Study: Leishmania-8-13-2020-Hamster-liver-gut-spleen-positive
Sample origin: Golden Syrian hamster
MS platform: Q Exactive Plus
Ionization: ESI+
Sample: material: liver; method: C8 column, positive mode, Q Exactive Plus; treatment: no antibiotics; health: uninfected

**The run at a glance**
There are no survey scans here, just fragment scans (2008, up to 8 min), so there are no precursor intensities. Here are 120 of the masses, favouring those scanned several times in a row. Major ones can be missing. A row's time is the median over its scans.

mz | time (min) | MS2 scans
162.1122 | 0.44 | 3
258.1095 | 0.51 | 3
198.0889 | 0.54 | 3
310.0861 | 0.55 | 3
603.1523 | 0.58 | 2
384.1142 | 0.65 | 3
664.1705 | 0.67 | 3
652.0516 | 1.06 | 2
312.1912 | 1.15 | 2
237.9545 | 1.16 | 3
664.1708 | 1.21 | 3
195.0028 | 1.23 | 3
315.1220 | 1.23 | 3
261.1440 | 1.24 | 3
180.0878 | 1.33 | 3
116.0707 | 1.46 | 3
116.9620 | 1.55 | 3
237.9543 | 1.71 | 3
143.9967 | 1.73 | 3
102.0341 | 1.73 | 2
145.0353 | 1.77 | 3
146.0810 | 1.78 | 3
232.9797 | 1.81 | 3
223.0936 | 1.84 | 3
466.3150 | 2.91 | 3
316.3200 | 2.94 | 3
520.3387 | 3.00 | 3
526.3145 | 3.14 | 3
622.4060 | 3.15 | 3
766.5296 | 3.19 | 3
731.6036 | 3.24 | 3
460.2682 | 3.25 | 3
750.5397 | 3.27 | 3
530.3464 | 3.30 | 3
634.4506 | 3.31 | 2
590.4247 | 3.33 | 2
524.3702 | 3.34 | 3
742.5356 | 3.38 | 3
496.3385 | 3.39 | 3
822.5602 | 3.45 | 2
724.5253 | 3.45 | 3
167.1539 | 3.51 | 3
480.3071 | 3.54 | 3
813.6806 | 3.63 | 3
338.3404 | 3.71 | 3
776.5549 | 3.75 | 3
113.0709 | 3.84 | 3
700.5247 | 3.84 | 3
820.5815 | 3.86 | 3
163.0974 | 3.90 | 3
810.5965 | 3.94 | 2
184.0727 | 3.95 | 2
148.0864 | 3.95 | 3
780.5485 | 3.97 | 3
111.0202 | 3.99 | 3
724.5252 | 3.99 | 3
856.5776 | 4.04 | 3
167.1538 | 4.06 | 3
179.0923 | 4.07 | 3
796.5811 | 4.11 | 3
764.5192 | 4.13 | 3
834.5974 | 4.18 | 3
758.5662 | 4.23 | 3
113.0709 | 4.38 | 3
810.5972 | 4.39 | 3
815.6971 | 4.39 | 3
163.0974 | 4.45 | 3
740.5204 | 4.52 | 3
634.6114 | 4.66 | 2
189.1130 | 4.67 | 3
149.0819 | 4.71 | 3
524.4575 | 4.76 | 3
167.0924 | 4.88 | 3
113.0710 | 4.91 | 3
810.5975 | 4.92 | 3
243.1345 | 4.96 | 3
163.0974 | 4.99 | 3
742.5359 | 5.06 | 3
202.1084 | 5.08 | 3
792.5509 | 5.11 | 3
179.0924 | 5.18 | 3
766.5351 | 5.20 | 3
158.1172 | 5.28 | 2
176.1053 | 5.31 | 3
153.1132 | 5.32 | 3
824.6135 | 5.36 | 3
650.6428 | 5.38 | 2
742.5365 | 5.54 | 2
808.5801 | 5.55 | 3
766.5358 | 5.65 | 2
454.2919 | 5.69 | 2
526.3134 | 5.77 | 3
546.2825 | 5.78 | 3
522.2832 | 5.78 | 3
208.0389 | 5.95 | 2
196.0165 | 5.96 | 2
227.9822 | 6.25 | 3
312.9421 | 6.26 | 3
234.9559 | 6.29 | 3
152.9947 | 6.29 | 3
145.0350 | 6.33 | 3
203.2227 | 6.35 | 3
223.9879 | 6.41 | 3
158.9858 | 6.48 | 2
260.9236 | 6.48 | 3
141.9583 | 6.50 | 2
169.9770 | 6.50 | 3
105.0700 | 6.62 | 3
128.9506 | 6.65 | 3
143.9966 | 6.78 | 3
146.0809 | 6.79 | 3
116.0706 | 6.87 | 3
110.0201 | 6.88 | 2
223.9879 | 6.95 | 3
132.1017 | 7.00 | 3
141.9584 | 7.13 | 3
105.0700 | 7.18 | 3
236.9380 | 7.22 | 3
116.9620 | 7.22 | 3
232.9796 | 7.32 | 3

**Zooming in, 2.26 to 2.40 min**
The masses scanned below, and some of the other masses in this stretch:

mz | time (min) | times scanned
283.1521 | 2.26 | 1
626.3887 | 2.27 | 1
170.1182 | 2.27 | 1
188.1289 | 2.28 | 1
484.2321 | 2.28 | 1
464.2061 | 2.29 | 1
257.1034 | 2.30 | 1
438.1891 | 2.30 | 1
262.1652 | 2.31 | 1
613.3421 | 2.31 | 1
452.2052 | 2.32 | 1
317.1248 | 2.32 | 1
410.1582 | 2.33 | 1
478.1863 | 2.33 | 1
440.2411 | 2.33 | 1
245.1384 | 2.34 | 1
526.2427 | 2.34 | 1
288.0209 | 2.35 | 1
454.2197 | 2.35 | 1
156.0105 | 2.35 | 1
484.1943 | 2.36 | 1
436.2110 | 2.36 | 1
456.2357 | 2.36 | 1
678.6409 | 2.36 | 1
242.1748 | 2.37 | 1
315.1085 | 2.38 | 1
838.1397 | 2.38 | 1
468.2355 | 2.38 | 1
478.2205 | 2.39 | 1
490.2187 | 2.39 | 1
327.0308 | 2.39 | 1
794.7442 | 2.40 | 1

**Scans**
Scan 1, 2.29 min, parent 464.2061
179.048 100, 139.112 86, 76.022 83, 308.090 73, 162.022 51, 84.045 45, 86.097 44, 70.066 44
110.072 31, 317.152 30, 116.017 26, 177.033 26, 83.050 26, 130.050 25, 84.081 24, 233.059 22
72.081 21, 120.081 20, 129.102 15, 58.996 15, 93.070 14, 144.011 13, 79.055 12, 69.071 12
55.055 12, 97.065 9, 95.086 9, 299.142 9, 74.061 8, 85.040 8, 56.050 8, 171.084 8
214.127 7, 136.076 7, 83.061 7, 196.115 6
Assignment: [M+H]+ of C19H33N3O8S. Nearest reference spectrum 4-hydroxynonenal glutathione, CCCCCC(O)C(CC=O)SCC(NC(=O)CCC(N)C(=O)O)C(=O)NCC(=O)O; the fit is partial, so an isomer is as likely. Compound class: Organic acids and derivatives / Carboxylic acids and derivatives.
Annotated peaks:
- m/z 76.022 C2H6NS+
- m/z 83.050 C5H7O+
- m/z 84.045 C4H6NO+
- m/z 84.081 C5H10N+
- m/z 86.097 C5H12N+
- m/z 116.017 C4H6NOS+
- m/z 130.050 C5H8NO3+
- m/z 139.112 C9H15O+
- m/z 162.022 C5H8NO3S+
- m/z 179.048 C5H11N2O3S+
- m/z 196.115 C11H18NS+
- m/z 308.090 C10H18N3O6S+

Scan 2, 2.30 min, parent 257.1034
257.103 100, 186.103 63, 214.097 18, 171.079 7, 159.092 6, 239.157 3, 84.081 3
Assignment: [M+H]+ of C13H12N4O2, probably Lumiflavin, Cc1cc2nc3c(O)nc(=O)nc-3n(C)c2cc1C. Likely class: Pteridines and derivatives.
Annotated peaks:
- m/z 159.092 C10H11N2+
- m/z 171.079 C10H9N3+•
- m/z 186.103 C11H12N3+
- m/z 214.097 C12H12N3O+
- m/z 257.103 precursor
Structure candidates for C13H12N4O2 [M+H]+, most likely first:
- 0.80 Lumiflavin, Cc1cc2nc3c(O)nc(=O)nc-3n(C)c2cc1C
- 0.20 other

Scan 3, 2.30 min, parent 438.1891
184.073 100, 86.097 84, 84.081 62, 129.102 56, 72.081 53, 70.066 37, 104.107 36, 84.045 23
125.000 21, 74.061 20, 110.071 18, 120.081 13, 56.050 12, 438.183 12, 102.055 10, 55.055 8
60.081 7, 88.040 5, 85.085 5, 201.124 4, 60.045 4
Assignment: A weak lead: LPC 10:3;O2, C18H32NO9P, [M+H]+. A better scan would help confirm this.
Annotated peaks:
- m/z 55.055 C4H7+
- m/z 56.050 C3H6N+
- m/z 60.045 C2H6NO+
- m/z 60.081 C3H10N+
- m/z 70.066 C4H8N+
- m/z 72.081 C4H10N+
- m/z 74.061 C3H8NO+
- m/z 84.045 C4H6NO+
- m/z 84.081 C5H10N+
- m/z 86.097 C5H12N+
- m/z 88.040 C3H6NO2+
- m/z 102.055 C4H8NO2+
- m/z 104.107 C5H14NO+
- m/z 120.081 C8H10N+
- m/z 125.000 C2H6O4P+
- m/z 184.073 C5H15NO4P+

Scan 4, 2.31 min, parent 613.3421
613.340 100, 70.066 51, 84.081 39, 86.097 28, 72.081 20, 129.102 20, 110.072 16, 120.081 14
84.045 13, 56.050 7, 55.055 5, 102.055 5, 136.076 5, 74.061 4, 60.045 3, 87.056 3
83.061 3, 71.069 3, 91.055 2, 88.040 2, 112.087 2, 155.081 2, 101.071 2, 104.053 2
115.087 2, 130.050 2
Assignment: Small ions: 120.081 C8H10N+, 110.072 C5H8N3+, 102.055 C4H8NO2+, 87.056 C3H7N2O+, 86.097 C5H12N+, 84.081 C5H10N+, 84.045 C4H6NO+, 83.061 C4H7N2+, 74.061 C3H8NO+, 72.081 C4H10N+, 70.066 C4H8N+, 60.045 C2H6NO+, 56.050 C3H6N+, 55.055 C4H7+. Possible markers: 120.081 (phenylalanine immonium), 110.072 (histidine immonium), 84.081 (lysine or pipecolate immonium).

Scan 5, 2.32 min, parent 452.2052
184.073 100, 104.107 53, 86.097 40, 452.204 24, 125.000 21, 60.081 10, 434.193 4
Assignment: Candidate ion formulas, none certain: C19H35NO9P+, score 0.29. Small ions: 104.107 C5H14NO+, 86.097 C5H12N+, 60.081 C3H10N+. Possible markers: 104.107 (choline).

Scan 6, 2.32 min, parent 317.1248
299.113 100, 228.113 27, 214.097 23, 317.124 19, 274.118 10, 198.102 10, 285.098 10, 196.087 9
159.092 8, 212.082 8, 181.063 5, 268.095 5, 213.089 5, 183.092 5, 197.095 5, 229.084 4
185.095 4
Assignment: Ion C15H17N4O4+, likely [M+H]+ of C15H16N4O4; structure open. Likely class: Pteridines and derivatives.
Annotated peaks:
- m/z 159.092 C10H11N2+
- m/z 183.092 C12H11N2+
- m/z 196.087 C12H10N3+
- m/z 198.102 C12H12N3+
- m/z 212.082 C12H10N3O+
- m/z 214.097 C12H12N3O+
- m/z 228.113 C13H14N3O+
- m/z 274.118 C14H16N3O3+
- m/z 285.098 C14H13N4O3+
- m/z 299.113 C15H15N4O3+
- m/z 317.124 precursor

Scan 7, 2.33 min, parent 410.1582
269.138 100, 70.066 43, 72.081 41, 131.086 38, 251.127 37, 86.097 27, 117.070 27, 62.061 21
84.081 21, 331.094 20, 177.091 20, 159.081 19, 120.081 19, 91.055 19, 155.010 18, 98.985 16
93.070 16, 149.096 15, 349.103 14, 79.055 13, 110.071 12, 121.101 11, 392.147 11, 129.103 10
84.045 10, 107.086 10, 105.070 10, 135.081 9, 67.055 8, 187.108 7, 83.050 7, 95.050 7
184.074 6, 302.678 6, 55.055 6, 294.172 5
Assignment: Candidate ion formulas, none certain: C16H29NO9P+, score 0.10. Small ions: 131.086 C10H11+, 129.103 C6H13N2O+, 121.101 C9H13+, 120.081 C8H10N+, 117.070 C9H9+, 110.071 C5H8N3+, 107.086 C8H11+, 105.070 C8H9+, 95.050 C6H7O+, 93.070 C7H9+, 91.055 C7H7+, 86.097 C5H12N+, 84.081 C5H10N+, 84.045 C4H6NO+, 83.050 C5H7O+, 79.055 C6H7+, 72.081 C4H10N+, 70.066 C4H8N+, 67.055 C5H7+, 62.061 C2H8NO+, 55.055 C4H7+. Possible markers: 120.081 (phenylalanine immonium), 91.055 (benzyl or tropylium), 84.081 (lysine or pipecolate immonium).

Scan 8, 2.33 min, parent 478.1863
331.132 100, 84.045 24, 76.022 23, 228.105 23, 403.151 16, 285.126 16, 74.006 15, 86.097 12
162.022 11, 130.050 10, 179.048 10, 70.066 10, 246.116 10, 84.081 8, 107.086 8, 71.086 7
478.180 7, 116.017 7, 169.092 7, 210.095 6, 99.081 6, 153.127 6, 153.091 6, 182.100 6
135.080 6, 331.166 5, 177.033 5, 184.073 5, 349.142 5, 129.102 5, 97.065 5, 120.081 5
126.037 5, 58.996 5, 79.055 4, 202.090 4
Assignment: Best ion formula, uncertain: C19H32N3O9S+.
Annotated peaks:
- m/z 58.996 C2H3S+
- m/z 70.066 C4H8N+
- m/z 71.086 C5H11+
- m/z 74.006 C2H4NS+
- m/z 76.022 C2H6NS+
- m/z 79.055 C6H7+
- m/z 84.045 C4H6NO+
- m/z 84.081 C5H10N+
- m/z 86.097 C5H12N+
- m/z 97.065 C6H9O+
- m/z 99.081 C6H11O+
- m/z 107.086 C8H11+
- m/z 116.017 C4H6NOS+
- m/z 120.081 C8H10N+
- m/z 126.037 C6H8NS+
- m/z 129.102 C6H13N2O+
- m/z 130.050 C5H8NO3+
- m/z 135.080 C9H11O+
- m/z 153.091 C9H13O2+
- m/z 153.127 C10H17O+
- m/z 162.022 C5H8NO3S+
- m/z 177.033 C5H9N2O3S+
- m/z 179.048 C5H11N2O3S+
- m/z 182.100 C10H16NS+
- m/z 202.090 C9H16NO2S+
- m/z 210.095 C11H16NOS+
- m/z 228.105 C11H18NO2S+
- m/z 285.126 C13H21N2O3S+
- m/z 331.132 C14H23N2O5S+
- m/z 331.166 C18H23N2O4+
Structure candidates for C19H31N3O9S [M+H]+, most likely first:
- 0.07 NC(CCC(=O)NC(CSC1CC(=O)OC1CCCCCO)C(=O)NCC(=O)O)C(=O)O (in silico)
- 0.05 CCCCCC(=O)C(CC(=O)O)SCC(NC(=O)CCC(N)C(=O)O)C(=O)NCC(=O)O (in silico)
- 0.88 other

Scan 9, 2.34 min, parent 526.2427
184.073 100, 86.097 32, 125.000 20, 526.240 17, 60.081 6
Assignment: Small ions: 86.097 C5H12N+, 60.081 C3H10N+.

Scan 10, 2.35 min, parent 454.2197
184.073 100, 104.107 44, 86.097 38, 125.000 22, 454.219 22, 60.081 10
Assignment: A weak lead: LPC 11:2;O2, C19H36NO9P, [M+H]+.
Annotated peaks:
- m/z 60.081 C3H10N+
- m/z 86.097 C5H12N+
- m/z 104.107 C5H14NO+
- m/z 125.000 C2H6O4P+
- m/z 184.073 C5H15NO4P+
- m/z 454.219 precursor

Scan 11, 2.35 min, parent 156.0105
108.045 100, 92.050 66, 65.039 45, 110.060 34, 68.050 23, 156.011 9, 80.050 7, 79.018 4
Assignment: Composition C6H6NO2S+; not identified further. Likely class: Benzene and substituted derivatives.
Annotated peaks:
- m/z 65.039 C5H5+
- m/z 68.050 C4H6N+
- m/z 79.018 C5H3O+
- m/z 80.050 C5H6N+
- m/z 92.050 C6H6N+
- m/z 108.045 C6H6NO+
- m/z 156.011 precursor

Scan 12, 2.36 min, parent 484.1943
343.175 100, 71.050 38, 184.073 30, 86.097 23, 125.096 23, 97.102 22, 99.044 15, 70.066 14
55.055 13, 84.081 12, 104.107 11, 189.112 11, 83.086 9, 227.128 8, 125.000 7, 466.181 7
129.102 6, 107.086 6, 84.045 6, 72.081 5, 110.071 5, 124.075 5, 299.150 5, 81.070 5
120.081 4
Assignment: Formula only (level 4): ion C26H30NO8+; adduct uncertain.
Annotated peaks:
- m/z 55.055 C4H7+
- m/z 70.066 C4H8N+
- m/z 71.050 C4H7O+
- m/z 72.081 C4H10N+
- m/z 81.070 C6H9+
- m/z 83.086 C6H11+
- m/z 84.045 C4H6NO+
- m/z 84.081 C5H10N+
- m/z 86.097 C5H12N+
- m/z 97.102 C7H13+
- m/z 99.044 C5H7O2+
- m/z 104.107 C5H14NO+
- m/z 107.086 C8H11+
- m/z 120.081 C8H10N+
- m/z 124.075 C7H10NO+
- m/z 125.096 C8H13O+
- m/z 189.112 C9H17O4+
- m/z 227.128 C12H19O4+
- m/z 299.150 C15H23O6+

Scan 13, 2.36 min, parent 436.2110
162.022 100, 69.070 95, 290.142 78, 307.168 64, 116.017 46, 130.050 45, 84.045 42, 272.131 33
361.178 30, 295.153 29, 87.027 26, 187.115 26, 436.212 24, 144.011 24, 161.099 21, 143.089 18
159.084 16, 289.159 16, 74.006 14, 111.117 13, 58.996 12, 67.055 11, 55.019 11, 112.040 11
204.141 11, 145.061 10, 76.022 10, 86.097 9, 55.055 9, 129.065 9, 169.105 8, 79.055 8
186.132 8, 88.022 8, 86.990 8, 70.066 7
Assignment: Ion C18H34N3O7S+, likely [M+H]+ of C18H33N3O7S; structure open. Likely class: Carboxylic acids and derivatives.
Annotated peaks:
- m/z 55.019 C3H3O+
- m/z 55.055 C4H7+
- m/z 58.996 C2H3S+
- m/z 67.055 C5H7+
- m/z 69.070 C5H9+
- m/z 70.066 C4H8N+
- m/z 74.006 C2H4NS+
- m/z 76.022 C2H6NS+
- m/z 79.055 C6H7+
- m/z 84.045 C4H6NO+
- m/z 86.097 C5H12N+
- m/z 86.990 C3H3OS+
- m/z 87.027 C4H7S+
- m/z 88.022 C3H6NS+
- m/z 111.117 C8H15+
- m/z 112.040 C5H6NO2+
- m/z 116.017 C4H6NOS+
- m/z 129.065 C5H9N2O2+
- m/z 130.050 C5H8NO3+
- m/z 143.089 C8H15S+
- m/z 144.011 C5H6NO2S+
- m/z 145.061 C5H9N2O3+
- m/z 159.084 C8H15OS+
- m/z 161.099 C8H17OS+
- m/z 162.022 C5H8NO3S+
- m/z 169.105 C10H17S+
- m/z 186.132 C10H20NS+
- m/z 187.115 C10H19OS+
- m/z 204.141 C10H22NOS+
- m/z 272.131 C13H22NO3S+
- m/z 289.159 C13H25N2O3S+
- m/z 290.142 C13H24NO4S+
- m/z 307.168 C13H27N2O4S+
- m/z 361.178 C16H29N2O5S+
- m/z 436.212 precursor

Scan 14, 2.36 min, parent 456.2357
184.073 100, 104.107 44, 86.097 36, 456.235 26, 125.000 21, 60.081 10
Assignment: Ion C19H39NO9P+, likely [M+H]+ of C19H38NO9P; structure open. Likely class: Glycerophospholipids.
Annotated peaks:
- m/z 60.081 C3H10N+
- m/z 86.097 C5H12N+
- m/z 104.107 C5H14NO+
- m/z 125.000 C2H6O4P+
- m/z 184.073 C5H15NO4P+
- m/z 456.235 precursor
Structure candidates for C19H38NO9P [M+H]+, most likely first:
- 0.13 CCOC(=O)CCCCCCCC(=O)OCC(O)COP(=O)([O-])OCC[N+](C)(C)C (in silico)
- 0.87 other

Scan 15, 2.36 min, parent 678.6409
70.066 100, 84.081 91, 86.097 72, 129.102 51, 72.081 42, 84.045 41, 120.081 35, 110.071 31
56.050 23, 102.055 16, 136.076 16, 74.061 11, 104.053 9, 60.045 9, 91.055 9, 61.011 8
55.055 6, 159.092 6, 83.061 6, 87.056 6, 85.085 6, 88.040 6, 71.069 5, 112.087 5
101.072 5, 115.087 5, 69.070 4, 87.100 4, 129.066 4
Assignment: Candidate ion formulas, none certain: C43H84NO4+, score 0.31. Small ions: 159.092 C10H11N2+, 120.081 C8H10N+, 112.087 C5H10N3+, 110.071 C5H8N3+, 102.055 C4H8NO2+, 91.055 C7H7+, 88.040 C3H6NO2+, 87.056 C3H7N2O+, 86.097 C5H12N+, 84.081 C5H10N+, 84.045 C4H6NO+, 83.061 C4H7N2+, 74.061 C3H8NO+, 72.081 C4H10N+, 70.066 C4H8N+, 60.045 C2H6NO+, 56.050 C3H6N+, 55.055 C4H7+. Possible markers: 120.081 (phenylalanine immonium), 110.071 (histidine immonium), 86.097 (leucine or isoleucine immonium).

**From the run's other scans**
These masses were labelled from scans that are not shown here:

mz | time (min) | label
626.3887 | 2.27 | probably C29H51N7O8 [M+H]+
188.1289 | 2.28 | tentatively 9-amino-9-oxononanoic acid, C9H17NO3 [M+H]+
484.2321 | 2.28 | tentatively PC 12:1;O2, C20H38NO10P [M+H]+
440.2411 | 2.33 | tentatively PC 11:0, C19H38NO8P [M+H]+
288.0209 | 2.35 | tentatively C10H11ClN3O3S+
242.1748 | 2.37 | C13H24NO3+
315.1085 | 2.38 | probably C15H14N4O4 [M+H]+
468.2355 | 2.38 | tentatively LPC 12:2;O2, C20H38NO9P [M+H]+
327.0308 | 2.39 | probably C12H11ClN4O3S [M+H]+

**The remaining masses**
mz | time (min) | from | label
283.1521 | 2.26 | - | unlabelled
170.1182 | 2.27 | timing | probably [M+H-H2O]+ of the molecule that gives 188.1289 (tentatively 9-amino-9-oxononanoic acid)
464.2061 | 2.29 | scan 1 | tentatively 4-hydroxynonenal glutathione or an isomer, C19H33N3O8S [M+H]+
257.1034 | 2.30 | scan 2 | likely Lumiflavin, C13H12N4O2 [M+H]+
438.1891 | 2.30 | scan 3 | tentatively LPC 10:3;O2, C18H32NO9P [M+H]+
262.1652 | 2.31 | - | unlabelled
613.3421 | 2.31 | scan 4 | unlabelled
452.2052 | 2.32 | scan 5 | unlabelled
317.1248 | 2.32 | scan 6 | probably C15H16N4O4 [M+H]+
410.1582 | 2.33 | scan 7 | unlabelled
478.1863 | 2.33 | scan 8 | tentatively C19H32N3O9S+
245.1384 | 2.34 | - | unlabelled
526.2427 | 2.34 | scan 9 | unlabelled
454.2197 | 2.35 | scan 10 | tentatively LPC 11:2;O2, C19H36NO9P [M+H]+
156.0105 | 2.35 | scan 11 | C6H6NO2S+
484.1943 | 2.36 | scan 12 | C26H30NO8+
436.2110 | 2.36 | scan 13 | probably C18H33N3O7S [M+H]+
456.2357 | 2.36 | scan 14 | probably C19H38NO9P [M+H]+
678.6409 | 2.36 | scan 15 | unlabelled
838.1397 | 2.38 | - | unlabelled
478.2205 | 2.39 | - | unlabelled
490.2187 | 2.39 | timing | probably [M+Na]+ of the molecule that gives 468.2355 (tentatively LPC 12:2;O2)
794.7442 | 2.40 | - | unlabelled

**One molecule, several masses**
- At 2.28 min, 2 masses probably come from one molecule, tentatively 9-amino-9-oxononanoic acid (C9H17NO3): 188.1289 [M+H]+ and 170.1182 [M+H-H2O]+.
- At 2.38 min, 2 masses probably come from one molecule, tentatively LPC 12:2;O2 (C20H38NO9P): 468.2355 [M+H]+ and 490.2187 [M+Na]+.